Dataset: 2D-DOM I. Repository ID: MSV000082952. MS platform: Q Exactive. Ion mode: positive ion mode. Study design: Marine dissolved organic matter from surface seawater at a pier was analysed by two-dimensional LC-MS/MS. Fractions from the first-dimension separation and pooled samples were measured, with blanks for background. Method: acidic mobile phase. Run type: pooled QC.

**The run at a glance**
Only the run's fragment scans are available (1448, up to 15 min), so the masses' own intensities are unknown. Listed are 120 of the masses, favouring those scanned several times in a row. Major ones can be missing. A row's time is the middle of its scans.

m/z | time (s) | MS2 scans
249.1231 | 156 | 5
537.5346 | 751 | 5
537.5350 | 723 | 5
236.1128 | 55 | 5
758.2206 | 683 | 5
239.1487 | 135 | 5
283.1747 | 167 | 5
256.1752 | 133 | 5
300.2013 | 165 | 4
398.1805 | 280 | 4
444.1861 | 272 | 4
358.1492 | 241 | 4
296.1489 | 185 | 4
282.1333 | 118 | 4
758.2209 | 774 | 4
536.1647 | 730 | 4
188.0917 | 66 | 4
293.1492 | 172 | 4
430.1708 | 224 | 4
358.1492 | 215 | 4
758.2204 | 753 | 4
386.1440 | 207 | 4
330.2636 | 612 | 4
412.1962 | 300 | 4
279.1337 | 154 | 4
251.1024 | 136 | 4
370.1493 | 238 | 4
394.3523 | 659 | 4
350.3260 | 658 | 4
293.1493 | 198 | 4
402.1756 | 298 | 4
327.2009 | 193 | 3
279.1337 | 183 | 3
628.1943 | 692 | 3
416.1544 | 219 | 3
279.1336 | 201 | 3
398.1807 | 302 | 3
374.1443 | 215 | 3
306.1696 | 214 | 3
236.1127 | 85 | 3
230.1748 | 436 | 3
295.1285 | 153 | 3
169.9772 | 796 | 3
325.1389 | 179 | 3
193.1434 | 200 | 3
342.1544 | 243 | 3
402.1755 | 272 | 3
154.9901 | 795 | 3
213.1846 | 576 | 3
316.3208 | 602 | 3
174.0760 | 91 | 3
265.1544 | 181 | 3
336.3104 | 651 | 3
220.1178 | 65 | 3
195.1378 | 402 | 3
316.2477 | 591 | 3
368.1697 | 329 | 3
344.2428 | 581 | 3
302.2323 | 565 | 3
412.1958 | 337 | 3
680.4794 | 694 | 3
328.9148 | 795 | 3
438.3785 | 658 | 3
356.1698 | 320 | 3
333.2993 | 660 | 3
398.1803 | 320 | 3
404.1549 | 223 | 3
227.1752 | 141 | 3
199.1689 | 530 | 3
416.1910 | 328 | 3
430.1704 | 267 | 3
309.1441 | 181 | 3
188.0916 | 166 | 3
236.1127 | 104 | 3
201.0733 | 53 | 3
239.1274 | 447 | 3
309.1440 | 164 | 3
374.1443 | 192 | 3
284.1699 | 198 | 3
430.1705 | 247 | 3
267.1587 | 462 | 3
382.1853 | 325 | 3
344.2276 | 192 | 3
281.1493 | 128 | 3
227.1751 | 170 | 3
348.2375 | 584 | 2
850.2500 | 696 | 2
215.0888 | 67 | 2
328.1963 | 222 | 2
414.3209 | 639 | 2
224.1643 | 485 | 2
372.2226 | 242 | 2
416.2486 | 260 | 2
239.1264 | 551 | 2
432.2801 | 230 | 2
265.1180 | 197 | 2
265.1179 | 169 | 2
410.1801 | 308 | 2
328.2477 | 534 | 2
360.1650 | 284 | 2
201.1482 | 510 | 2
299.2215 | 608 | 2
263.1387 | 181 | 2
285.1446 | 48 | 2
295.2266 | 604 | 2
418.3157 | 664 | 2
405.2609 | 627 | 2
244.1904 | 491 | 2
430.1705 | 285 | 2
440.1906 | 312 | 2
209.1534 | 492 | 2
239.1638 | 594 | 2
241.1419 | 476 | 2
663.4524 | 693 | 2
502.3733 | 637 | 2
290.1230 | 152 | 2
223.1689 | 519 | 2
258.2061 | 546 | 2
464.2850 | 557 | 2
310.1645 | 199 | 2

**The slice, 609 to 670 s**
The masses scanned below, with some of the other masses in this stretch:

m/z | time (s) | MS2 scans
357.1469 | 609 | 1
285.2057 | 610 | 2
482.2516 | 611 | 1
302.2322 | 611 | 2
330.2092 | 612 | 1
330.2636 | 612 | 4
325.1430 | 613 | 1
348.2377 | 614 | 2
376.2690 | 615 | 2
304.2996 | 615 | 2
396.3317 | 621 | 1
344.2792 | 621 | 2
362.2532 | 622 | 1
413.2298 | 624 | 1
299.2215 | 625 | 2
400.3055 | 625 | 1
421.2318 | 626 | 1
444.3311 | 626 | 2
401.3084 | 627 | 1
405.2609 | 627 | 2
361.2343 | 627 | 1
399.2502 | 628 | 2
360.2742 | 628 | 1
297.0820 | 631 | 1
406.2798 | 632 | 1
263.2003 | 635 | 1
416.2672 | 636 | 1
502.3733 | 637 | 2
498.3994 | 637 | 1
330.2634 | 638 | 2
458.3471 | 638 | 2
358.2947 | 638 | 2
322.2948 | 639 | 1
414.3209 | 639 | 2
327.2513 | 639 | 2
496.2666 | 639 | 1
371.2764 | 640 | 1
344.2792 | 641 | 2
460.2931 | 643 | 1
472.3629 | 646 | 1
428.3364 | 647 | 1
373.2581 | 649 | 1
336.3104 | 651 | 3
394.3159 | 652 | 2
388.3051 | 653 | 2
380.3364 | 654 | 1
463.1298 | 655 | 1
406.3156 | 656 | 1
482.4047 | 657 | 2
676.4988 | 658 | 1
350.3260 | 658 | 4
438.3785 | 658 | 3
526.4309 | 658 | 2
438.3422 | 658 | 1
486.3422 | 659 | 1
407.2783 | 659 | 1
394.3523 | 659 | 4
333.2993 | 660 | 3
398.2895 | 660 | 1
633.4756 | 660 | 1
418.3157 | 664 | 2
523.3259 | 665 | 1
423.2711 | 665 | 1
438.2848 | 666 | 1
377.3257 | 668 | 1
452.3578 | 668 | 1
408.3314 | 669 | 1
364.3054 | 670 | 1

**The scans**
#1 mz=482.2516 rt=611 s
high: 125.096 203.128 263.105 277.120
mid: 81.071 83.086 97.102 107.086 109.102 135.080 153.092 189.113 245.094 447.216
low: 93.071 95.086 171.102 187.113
Best ion formula, uncertain: C22H41ClNO8+. (p = 0.53).
Peak formulas, by exact mass:
  81.071 C6H9+
  83.086 C6H11+
  93.071 C7H9+
  95.086 C7H11+
  97.102 C7H13+
  107.086 C8H11+
  109.102 C8H13+
  125.096 C8H13O+
  135.080 C9H11O+
  153.092 C9H13O2+
  171.102 C9H15O3+
  187.113 C13H15O+
  189.113 C9H17O4+
  203.128 C10H19O4+
  245.094 C12H18ClO3+
  263.105 C12H20ClO4+
  277.120 C13H22ClO4+
  447.216 C22H36ClO7+ loss of H2O + NH3

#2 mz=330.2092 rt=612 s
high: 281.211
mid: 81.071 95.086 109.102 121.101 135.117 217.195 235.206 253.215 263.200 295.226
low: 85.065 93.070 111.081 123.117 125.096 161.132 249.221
Best ion formula, uncertain: C17H32NO3S+. (p = 0.82).
Peak formulas, by exact mass:
  81.071 C6H9+
  85.065 C5H9O+
  93.070 C7H9+
  95.086 C7H11+
  109.102 C8H13+
  111.081 C7H11O+
  121.101 C9H13+
  123.117 C9H15+
  125.096 C8H13O+
  135.117 C10H15+
  161.132 C12H17+
  217.195 C16H25+
  235.206 C16H27O+ loss of CH5NO2S
  249.221 C17H29O+ loss of H3NO2S
  253.215 C16H29O2+ loss of CH3NOS
  263.200 C17H27O2+
  281.211 C17H29O3+ loss of H3NS

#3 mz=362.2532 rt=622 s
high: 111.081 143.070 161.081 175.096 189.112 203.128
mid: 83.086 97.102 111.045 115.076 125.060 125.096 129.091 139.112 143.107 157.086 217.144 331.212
Ion C18H36NO6+, likely [M+NH4]+ of C18H32O6; structure open. (p = 0.87).
Peak formulas, by exact mass:
  83.086 C6H11+
  97.102 C7H13+
  111.045 C6H7O2+
  111.081 C7H11O+
  115.076 C6H11O2+
  125.060 C7H9O2+
  125.096 C8H13O+
  129.091 C7H13O2+
  139.112 C9H15O+
  143.070 C7H11O3+
  143.107 C8H15O2+
  157.086 C8H13O3+
  161.081 C7H13O4+
  175.096 C8H15O4+
  189.112 C9H17O4+
  203.128 C10H19O4+
  217.144 C11H21O4+
  331.212 C17H31O6+ loss of CH5N

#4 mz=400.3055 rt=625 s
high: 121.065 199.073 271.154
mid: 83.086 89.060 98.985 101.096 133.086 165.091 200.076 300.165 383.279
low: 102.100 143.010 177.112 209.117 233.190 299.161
[M+NH4]+ of C22H38O5; a weak lead is Triton X-45(n=4), CC(C)(C)CC(C)(C)c1ccc(OCCOCCOCCOCCO)cc1 or something close to it. (p = 0.51).
Structure candidates for C22H38O5 [M+NH4]+, most likely first:
  Triton X-45(n=4), CC(C)(C)CC(C)(C)c1ccc(OCCOCCOCCOCCO)cc1 0.35
  something else 0.65
Peak formulas, by exact mass:
  83.086 C6H11+
  101.096 C6H13O+
  121.065 C8H9O+
  165.091 C10H13O2+
  209.117 C12H17O3+
  271.154 C14H23O5+
  383.279 C22H39O5+ loss of NH3

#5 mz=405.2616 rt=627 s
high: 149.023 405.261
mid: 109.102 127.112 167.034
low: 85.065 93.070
Elutes with scan 4, and the two masses fit one molecule, C22H38O5, as [M+NH4]+ there and [M+Na]+ here. Going by this scan only: By mass alone: 127.112 C8H15O+, 109.102 C8H13+. Candidate ion formulas, none certain: C24H37O5+, score 0.42. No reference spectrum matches.

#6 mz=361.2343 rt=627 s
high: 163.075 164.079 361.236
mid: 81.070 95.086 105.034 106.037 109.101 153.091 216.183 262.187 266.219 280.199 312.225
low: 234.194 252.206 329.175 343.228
Ion C20H34NaO4+, likely [M+Na]+ of C20H34O4; structure open.

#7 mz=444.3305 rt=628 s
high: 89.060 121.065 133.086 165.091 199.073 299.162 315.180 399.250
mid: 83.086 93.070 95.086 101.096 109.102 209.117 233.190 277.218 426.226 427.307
Ion formula C24H46NO6+; adduct and structure open. (p = 0.99).
Peak formulas, by exact mass:
  83.086 C6H11+
  93.070 C7H9+
  95.086 C7H11+
  101.096 C6H13O+
  109.102 C8H13+
  121.065 C8H9O+
  165.091 C10H13O2+
  209.117 C12H17O3+
  233.190 C16H25O+
  315.180 C16H27O6+
  427.307 C24H43O6+ loss of NH3

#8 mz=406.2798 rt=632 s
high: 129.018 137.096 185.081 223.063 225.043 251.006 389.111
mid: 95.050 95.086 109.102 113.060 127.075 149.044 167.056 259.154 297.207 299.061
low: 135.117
Best ion formula, uncertain: C20H40NO7+.

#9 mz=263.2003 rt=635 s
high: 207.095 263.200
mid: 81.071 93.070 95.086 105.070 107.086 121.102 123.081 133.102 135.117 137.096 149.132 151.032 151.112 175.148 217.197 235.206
Best ion formula, uncertain: C17H27O2+. This ion alone may not settle the call. (p = 0.77).
Peak formulas, by exact mass:
  81.071 C6H9+
  93.070 C7H9+
  95.086 C7H11+
  105.070 C8H9+
  107.086 C8H11+
  121.102 C9H13+
  123.081 C8H11O+
  133.102 C10H13+
  135.117 C10H15+
  137.096 C9H13O+
  149.132 C11H17+
  151.112 C10H15O+
  175.148 C13H19+ loss of C4H8O2
  235.206 C16H27O+ loss of CO
  263.200 C17H27O2+ precursor

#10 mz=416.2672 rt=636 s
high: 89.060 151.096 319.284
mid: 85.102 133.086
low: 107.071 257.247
[M+NH4]+ of C18H38O7S; a weak lead is 2-[2-(2-dodecoxyethoxy)ethoxy]ethyl hydrogen sulfate, CCCCCCCCCCCCOCCOCCOCCOS(=O)(=O)O or something close to it. (p = 0.70). Class: Organic sulfuric acids and derivatives.
Peak formulas, by exact mass:
  85.102 C6H13+
  89.060 C4H9O2+
  107.071 C4H11O3+
  133.086 C6H13O3+
  151.096 C6H15O4+
  257.247 C16H33O2+
  319.284 C18H39O4+ loss of H3NO3S

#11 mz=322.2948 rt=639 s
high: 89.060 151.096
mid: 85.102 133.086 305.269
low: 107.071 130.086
[M+NH4]+ of C17H36O4; a weak lead is 2-[2-(2-undecoxyethoxy)ethoxy]ethanol, CCCCCCCCCCCOCCOCCOCCO or something close to it. (p = 0.69). Class: Organooxygen compounds.
Peak formulas, by exact mass:
  85.102 C6H13+
  107.071 C4H11O3+
  151.096 C6H15O4+
  305.269 C17H37O4+ loss of NH3

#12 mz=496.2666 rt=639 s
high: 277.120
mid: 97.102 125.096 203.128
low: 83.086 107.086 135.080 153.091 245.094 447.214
Ion C23H43ClNO8+, likely [M+NH4]+ of C23H39ClO8; structure open. (p = 0.78). Class: Carboxylic acids and derivatives.
Peak formulas, by exact mass:
  97.102 C7H13+
  107.086 C8H11+
  125.096 C8H13O+
  135.080 C9H11O+
  153.091 C9H13O2+
  203.128 C10H19O4+
  245.094 C12H18ClO3+
  277.120 C13H22ClO4+
  447.214 C22H36ClO7+

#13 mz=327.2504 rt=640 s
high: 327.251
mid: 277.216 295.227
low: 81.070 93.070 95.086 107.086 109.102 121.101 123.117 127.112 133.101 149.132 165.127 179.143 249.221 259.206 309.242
Elutes with scan 11, and together they fit one molecule, C17H36O4, as [M+NH4]+ there and [M+Na]+ here. That would make the ion C17H36NaO4+.

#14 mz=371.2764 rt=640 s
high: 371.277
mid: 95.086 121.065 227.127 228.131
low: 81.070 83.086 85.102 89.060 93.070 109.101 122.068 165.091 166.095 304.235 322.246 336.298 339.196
Ion C19H40NaO5+, likely [M+Na]+ of C19H40O5; structure open. (p = 0.92). Class: Organooxygen compounds. This ion alone may not settle the call.
Peak formulas, by exact mass:
  81.070 C6H9+
  83.086 C6H11+
  85.102 C6H13+
  93.070 C7H9+
  95.086 C7H11+
  109.101 C8H13+
  121.065 C8H9O+
  371.277 C19H40NaO5+ precursor

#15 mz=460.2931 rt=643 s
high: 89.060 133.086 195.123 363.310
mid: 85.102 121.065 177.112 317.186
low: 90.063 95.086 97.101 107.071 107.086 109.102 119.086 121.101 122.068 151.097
[M+NH4]+ of C20H42O8S; a weak lead is CCCCCCCCCCCCOCCOCCOCCOCCOS(=O)(=O)O or something close to it. (p = 0.50). Class: Organic sulfuric acids and derivatives.
Peak formulas, by exact mass:
  85.102 C6H13+
  89.060 C4H9O2+
  95.086 C7H11+
  97.101 C7H13+
  107.071 C4H11O3+
  107.086 C8H11+
  109.102 C8H13+
  119.086 C9H11+
  121.065 C8H9O+
  121.101 C9H13+
  133.086 C6H13O3+
  151.097 C6H15O4+
  177.112 C8H17O4+
  195.123 C8H19O5+
  363.310 C20H43O5+ loss of H3NO3S

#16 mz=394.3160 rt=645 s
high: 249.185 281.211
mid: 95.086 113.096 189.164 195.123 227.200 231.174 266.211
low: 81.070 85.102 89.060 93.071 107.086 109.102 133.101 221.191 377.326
By mass alone: 133.101 C10H13+, 113.096 C7H13O+, 109.102 C8H13+, 107.086 C8H11+, 95.086 C7H11+, 93.071 C7H9+, 89.060 C4H9O2+, 85.102 C6H13+, 81.070 C6H9+. Candidate ion formulas, none certain: C20H44NO6+, score 0.25. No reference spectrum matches.

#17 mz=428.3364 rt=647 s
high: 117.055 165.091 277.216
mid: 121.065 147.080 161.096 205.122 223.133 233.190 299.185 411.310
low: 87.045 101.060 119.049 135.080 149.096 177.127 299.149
Mass differences fit NH3 to 411.310. Candidate ion formulas, none certain: C24H46NO5+, score 0.91. Top candidate: [M+NH4]+ of C24H42O5. If C24H46NO5+: fragment formulas: 411.310 C24H43O5+, 299.185 C16H27O5+, 233.190 C16H25O+, 223.133 C13H19O3+, 205.122 C13H17O2+, 177.127 C12H17O+, 165.091 C10H13O2+, 161.096 C11H13O+, 149.096 C10H13O+, 147.080 C10H11O+, 135.080 C9H11O+, 121.065 C8H9O+, 119.049 C8H7O+, 117.055 C5H9O3+, 101.060 C5H9O2+, 87.045 C4H7O2+. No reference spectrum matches.

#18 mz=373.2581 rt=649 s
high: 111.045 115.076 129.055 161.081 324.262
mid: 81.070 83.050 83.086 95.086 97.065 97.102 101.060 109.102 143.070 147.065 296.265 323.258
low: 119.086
Ion C20H37O6+, likely [M+H]+ of C20H36O6; structure open. (p = 0.98). Class: Fatty Acyls.
Peak formulas, by exact mass:
  81.070 C6H9+
  83.050 C5H7O+
  83.086 C6H11+
  95.086 C7H11+
  97.065 C6H9O+
  97.102 C7H13+
  101.060 C5H9O2+
  109.102 C8H13+
  111.045 C6H7O2+
  115.076 C6H11O2+
  119.086 C9H11+
  129.055 C6H9O3+
  143.070 C7H11O3+
  147.065 C6H11O4+
  161.081 C7H13O4+

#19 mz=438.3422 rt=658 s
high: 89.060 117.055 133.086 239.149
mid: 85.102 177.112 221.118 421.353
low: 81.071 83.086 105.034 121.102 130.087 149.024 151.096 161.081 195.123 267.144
Best ion formula, uncertain: C22H48NO7+. (p = 0.53).
Peak formulas, by exact mass:
  81.071 C6H9+
  85.102 C6H13+
  89.060 C4H9O2+
  105.034 C7H5O+
  117.055 C5H9O3+
  133.086 C6H13O3+
  151.096 C6H15O4+
  161.081 C7H13O4+
  177.112 C8H17O4+
  195.123 C8H19O5+
  221.118 C13H17O3+
  239.149 C10H23O6+
  267.144 C11H23O7+

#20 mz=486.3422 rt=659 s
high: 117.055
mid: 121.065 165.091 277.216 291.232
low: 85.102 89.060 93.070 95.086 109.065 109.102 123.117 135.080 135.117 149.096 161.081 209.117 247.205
[M+NH4]+ of C26H44O7; a weak lead is CCCCCCCCCc1ccc(OCCOCCOCCOCCOCC(=O)OC)cc1 or something close to it. (p = 0.51).
Peak formulas, by exact mass:
  85.102 C6H13+
  93.070 C7H9+
  95.086 C7H11+
  109.065 C7H9O+
  109.102 C8H13+
  117.055 C5H9O3+
  121.065 C8H9O+
  123.117 C9H15+
  135.080 C9H11O+
  135.117 C10H15+
  149.096 C10H13O+
  161.081 C7H13O4+
  165.091 C10H13O2+
  209.117 C12H17O3+
  247.205 C17H27O+
  277.216 C18H29O2+
  291.232 C19H31O2+

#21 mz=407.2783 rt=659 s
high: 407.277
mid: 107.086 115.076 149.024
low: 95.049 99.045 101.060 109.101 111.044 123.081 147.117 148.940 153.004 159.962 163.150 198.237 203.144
Ion C22H40NaO5+, likely [M+Na]+ of C22H40O5; structure open. This ion alone may not settle the call. (p = 0.76).
Peak formulas, by exact mass:
  95.049 C6H7O+
  99.045 C5H7O2+
  101.060 C5H9O2+
  107.086 C8H11+
  109.101 C8H13+
  111.044 C6H7O2+
  115.076 C6H11O2+
  123.081 C8H11O+
  147.117 C11H15+
  203.144 C14H19O+
  407.277 C22H40NaO5+ precursor

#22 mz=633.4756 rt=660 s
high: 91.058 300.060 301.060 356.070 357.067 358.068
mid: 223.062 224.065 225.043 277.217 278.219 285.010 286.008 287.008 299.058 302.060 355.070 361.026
Ion formula C34H66NO9+; adduct and structure open. What was isolated is the M+1 isotope of that ion.

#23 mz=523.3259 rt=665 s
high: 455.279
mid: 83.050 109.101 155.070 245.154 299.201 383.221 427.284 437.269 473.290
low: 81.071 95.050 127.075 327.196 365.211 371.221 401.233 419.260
Ion C29H47O8+, likely [M+H]+ of C29H46O8; structure open. (p = 0.89).
Peak formulas, by exact mass:
  81.071 C6H9+
  83.050 C5H7O+
  95.050 C6H7O+
  109.101 C8H13+
  127.075 C7H11O2+
  155.070 C8H11O3+
  245.154 C16H21O2+
  299.201 C20H27O2+
  419.260 C28H35O3+
  427.284 C27H39O4+
  437.269 C28H37O4+
  455.279 C28H39O5+
  473.290 C28H41O6+

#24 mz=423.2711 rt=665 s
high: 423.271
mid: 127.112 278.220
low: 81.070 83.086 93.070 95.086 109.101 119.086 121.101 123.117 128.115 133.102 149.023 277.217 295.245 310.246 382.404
Best ion formula, uncertain: C22H40NaO6+.

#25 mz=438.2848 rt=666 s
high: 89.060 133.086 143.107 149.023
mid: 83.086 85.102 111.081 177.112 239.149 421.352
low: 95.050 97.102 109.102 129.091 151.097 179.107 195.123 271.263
Best ion formula, uncertain: C24H40NO6+. (p = 0.55).
Peak formulas, by exact mass:
  83.086 C6H11+
  85.102 C6H13+
  109.102 C8H13+
  111.081 C7H11O+
  129.091 C7H13O2+
  143.107 C8H15O2+
  149.023 C8H5O3+
  151.097 C6H15O4+
  195.123 C8H19O5+
  239.149 C10H23O6+
  271.263 C17H35O2+

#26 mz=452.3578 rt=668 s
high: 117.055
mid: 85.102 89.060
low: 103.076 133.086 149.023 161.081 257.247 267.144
[M+NH4]+ of C23H46O7; a weak lead is CCCCCCCCCCCCOCCOCCOCCOCCOCC(=O)OC or something close to it. (p = 0.61). Class: Carboxylic acids and derivatives.
Peak formulas, by exact mass:
  85.102 C6H13+
  89.060 C4H9O2+
  117.055 C5H9O3+
  133.086 C6H13O3+
  161.081 C7H13O4+
  267.144 C11H23O7+

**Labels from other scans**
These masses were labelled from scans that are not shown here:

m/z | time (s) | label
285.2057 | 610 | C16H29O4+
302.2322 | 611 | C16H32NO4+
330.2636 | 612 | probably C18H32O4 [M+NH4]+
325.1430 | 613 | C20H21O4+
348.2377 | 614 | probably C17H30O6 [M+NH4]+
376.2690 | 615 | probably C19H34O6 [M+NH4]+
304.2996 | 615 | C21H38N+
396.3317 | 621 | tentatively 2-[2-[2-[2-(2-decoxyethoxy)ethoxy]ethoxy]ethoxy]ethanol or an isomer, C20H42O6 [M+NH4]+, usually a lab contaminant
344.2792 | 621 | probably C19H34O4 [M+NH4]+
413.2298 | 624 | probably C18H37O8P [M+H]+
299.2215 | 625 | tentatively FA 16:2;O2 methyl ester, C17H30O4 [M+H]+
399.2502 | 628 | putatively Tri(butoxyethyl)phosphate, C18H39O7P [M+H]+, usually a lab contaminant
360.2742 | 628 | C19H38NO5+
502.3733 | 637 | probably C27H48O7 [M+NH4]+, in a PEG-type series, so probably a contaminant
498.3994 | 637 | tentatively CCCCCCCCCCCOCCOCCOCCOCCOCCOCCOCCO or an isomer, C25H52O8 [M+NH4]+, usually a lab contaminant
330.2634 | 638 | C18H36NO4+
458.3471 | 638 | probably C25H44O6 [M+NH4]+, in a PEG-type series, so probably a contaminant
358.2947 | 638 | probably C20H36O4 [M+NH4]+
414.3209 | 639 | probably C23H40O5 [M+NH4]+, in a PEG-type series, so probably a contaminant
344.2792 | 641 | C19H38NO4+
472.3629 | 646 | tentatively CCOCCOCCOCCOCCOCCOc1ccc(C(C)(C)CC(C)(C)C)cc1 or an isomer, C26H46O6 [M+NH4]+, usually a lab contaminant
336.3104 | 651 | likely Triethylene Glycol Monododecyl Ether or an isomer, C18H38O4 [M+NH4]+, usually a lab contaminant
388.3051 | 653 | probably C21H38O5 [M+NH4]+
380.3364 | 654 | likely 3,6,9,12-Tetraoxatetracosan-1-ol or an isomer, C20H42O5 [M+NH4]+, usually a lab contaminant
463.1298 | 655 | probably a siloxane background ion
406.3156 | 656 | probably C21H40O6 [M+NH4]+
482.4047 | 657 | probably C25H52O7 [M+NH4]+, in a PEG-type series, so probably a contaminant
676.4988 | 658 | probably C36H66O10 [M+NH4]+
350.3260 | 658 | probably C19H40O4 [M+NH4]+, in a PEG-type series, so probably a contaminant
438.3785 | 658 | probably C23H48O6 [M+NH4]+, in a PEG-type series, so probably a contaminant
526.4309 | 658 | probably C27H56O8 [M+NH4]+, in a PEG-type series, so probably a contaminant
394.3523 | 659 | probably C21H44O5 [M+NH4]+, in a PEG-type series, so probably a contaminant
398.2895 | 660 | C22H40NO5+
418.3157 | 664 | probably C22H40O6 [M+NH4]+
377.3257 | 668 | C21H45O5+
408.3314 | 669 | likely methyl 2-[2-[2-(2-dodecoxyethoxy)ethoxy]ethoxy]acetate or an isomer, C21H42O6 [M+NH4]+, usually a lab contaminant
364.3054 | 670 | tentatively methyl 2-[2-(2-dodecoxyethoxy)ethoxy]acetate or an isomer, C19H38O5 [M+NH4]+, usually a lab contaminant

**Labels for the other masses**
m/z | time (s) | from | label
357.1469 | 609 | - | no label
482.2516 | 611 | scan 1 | tentatively C22H41ClNO8+
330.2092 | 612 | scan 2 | tentatively C17H32NO3S+
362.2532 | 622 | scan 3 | probably C18H32O6 [M+NH4]+
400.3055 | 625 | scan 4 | tentatively Triton X-45(n=4) or an isomer, C22H38O5 [M+NH4]+, usually a lab contaminant
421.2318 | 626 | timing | probably [M+Na]+ of the molecule that gives 399.2502 (putatively Tri(butoxyethyl)phosphate), usually a lab contaminant
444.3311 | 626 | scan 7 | C24H46NO6+
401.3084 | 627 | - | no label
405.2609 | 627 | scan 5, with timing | probably [M+Na]+ of the molecule that gives 400.3055 (tentatively Triton X-45(n=4) or an isomer), usually a lab contaminant
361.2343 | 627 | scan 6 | probably C20H34O4 [M+Na]+
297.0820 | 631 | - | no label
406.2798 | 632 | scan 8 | tentatively C20H40NO7+
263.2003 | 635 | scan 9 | tentatively C17H27O2+
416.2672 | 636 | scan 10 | tentatively 2-[2-(2-dodecoxyethoxy)ethoxy]ethyl hydrogen sulfate or an isomer, C18H38O7S [M+NH4]+, usually a lab contaminant
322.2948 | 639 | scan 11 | tentatively 2-[2-(2-undecoxyethoxy)ethoxy]ethanol or an isomer, C17H36O4 [M+NH4]+, usually a lab contaminant
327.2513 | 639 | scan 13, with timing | probably [M+Na]+ of the molecule that gives 322.2948 (tentatively 2-[2-(2-undecoxyethoxy)ethoxy]ethanol or an isomer), usually a lab contaminant
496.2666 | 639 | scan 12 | probably C23H39ClO8 [M+NH4]+
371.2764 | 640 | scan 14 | probably C19H40O5 [M+Na]+
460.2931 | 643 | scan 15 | tentatively CCCCCCCCCCCCOCCOCCOCCOCCOS(=O)(=O)O or an isomer, C20H42O8S [M+NH4]+, usually a lab contaminant
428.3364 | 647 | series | likely an ethoxylated polymer, in a series 44.026 Da apart in neutral mass
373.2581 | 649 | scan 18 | probably C20H36O6 [M+H]+
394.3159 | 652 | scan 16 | no label
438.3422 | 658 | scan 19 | tentatively C22H48NO7+
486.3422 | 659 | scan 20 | tentatively CCCCCCCCCc1ccc(OCCOCCOCCOCCOCC(=O)OC)cc1 or an isomer, C26H44O7 [M+NH4]+, usually a lab contaminant
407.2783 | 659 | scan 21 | probably C22H40O5 [M+Na]+
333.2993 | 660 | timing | probably [M+H]+ of the molecule that gives 350.3260 (C19H40O4), in a PEG-type series, so probably a contaminant
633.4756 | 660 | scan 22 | perhaps an isotope peak of C34H66NO9+
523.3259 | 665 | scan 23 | probably C29H46O8 [M+H]+
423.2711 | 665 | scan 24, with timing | probably [M+Na]+ of the molecule that gives 418.3157 (C22H40O6)
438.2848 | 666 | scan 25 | tentatively C24H40NO6+
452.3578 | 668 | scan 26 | tentatively CCCCCCCCCCCCOCCOCCOCCOCCOCC(=O)OC or an isomer, C23H46O7 [M+NH4]+, usually a lab contaminant

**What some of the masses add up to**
- At 625 s, 2 masses probably come from one molecule, tentatively Triton X-45(n=4) or an isomer (C22H38O5), usually a lab contaminant: 400.3055 [M+NH4]+ and 405.2609 [M+Na]+.
- At 628 s, 2 masses probably come from one molecule, putatively Tri(butoxyethyl)phosphate (C18H39O7P), usually a lab contaminant: 399.2502 [M+H]+ and 421.2318 [M+Na]+.
- At 639 s, 2 masses probably come from one molecule, tentatively 2-[2-(2-undecoxyethoxy)ethoxy]ethanol or an isomer (C17H36O4), usually a lab contaminant: 322.2948 [M+NH4]+ and 327.2513 [M+Na]+.
- At 658 s, 2 masses probably come from one molecule, C19H40O4, in a PEG-type series, so probably a contaminant: 350.3260 [M+NH4]+ and 333.2993 [M+H]+.
- At 664 s, 2 masses probably come from one molecule, C22H40O6: 418.3157 [M+NH4]+ and 423.2711 [M+Na]+.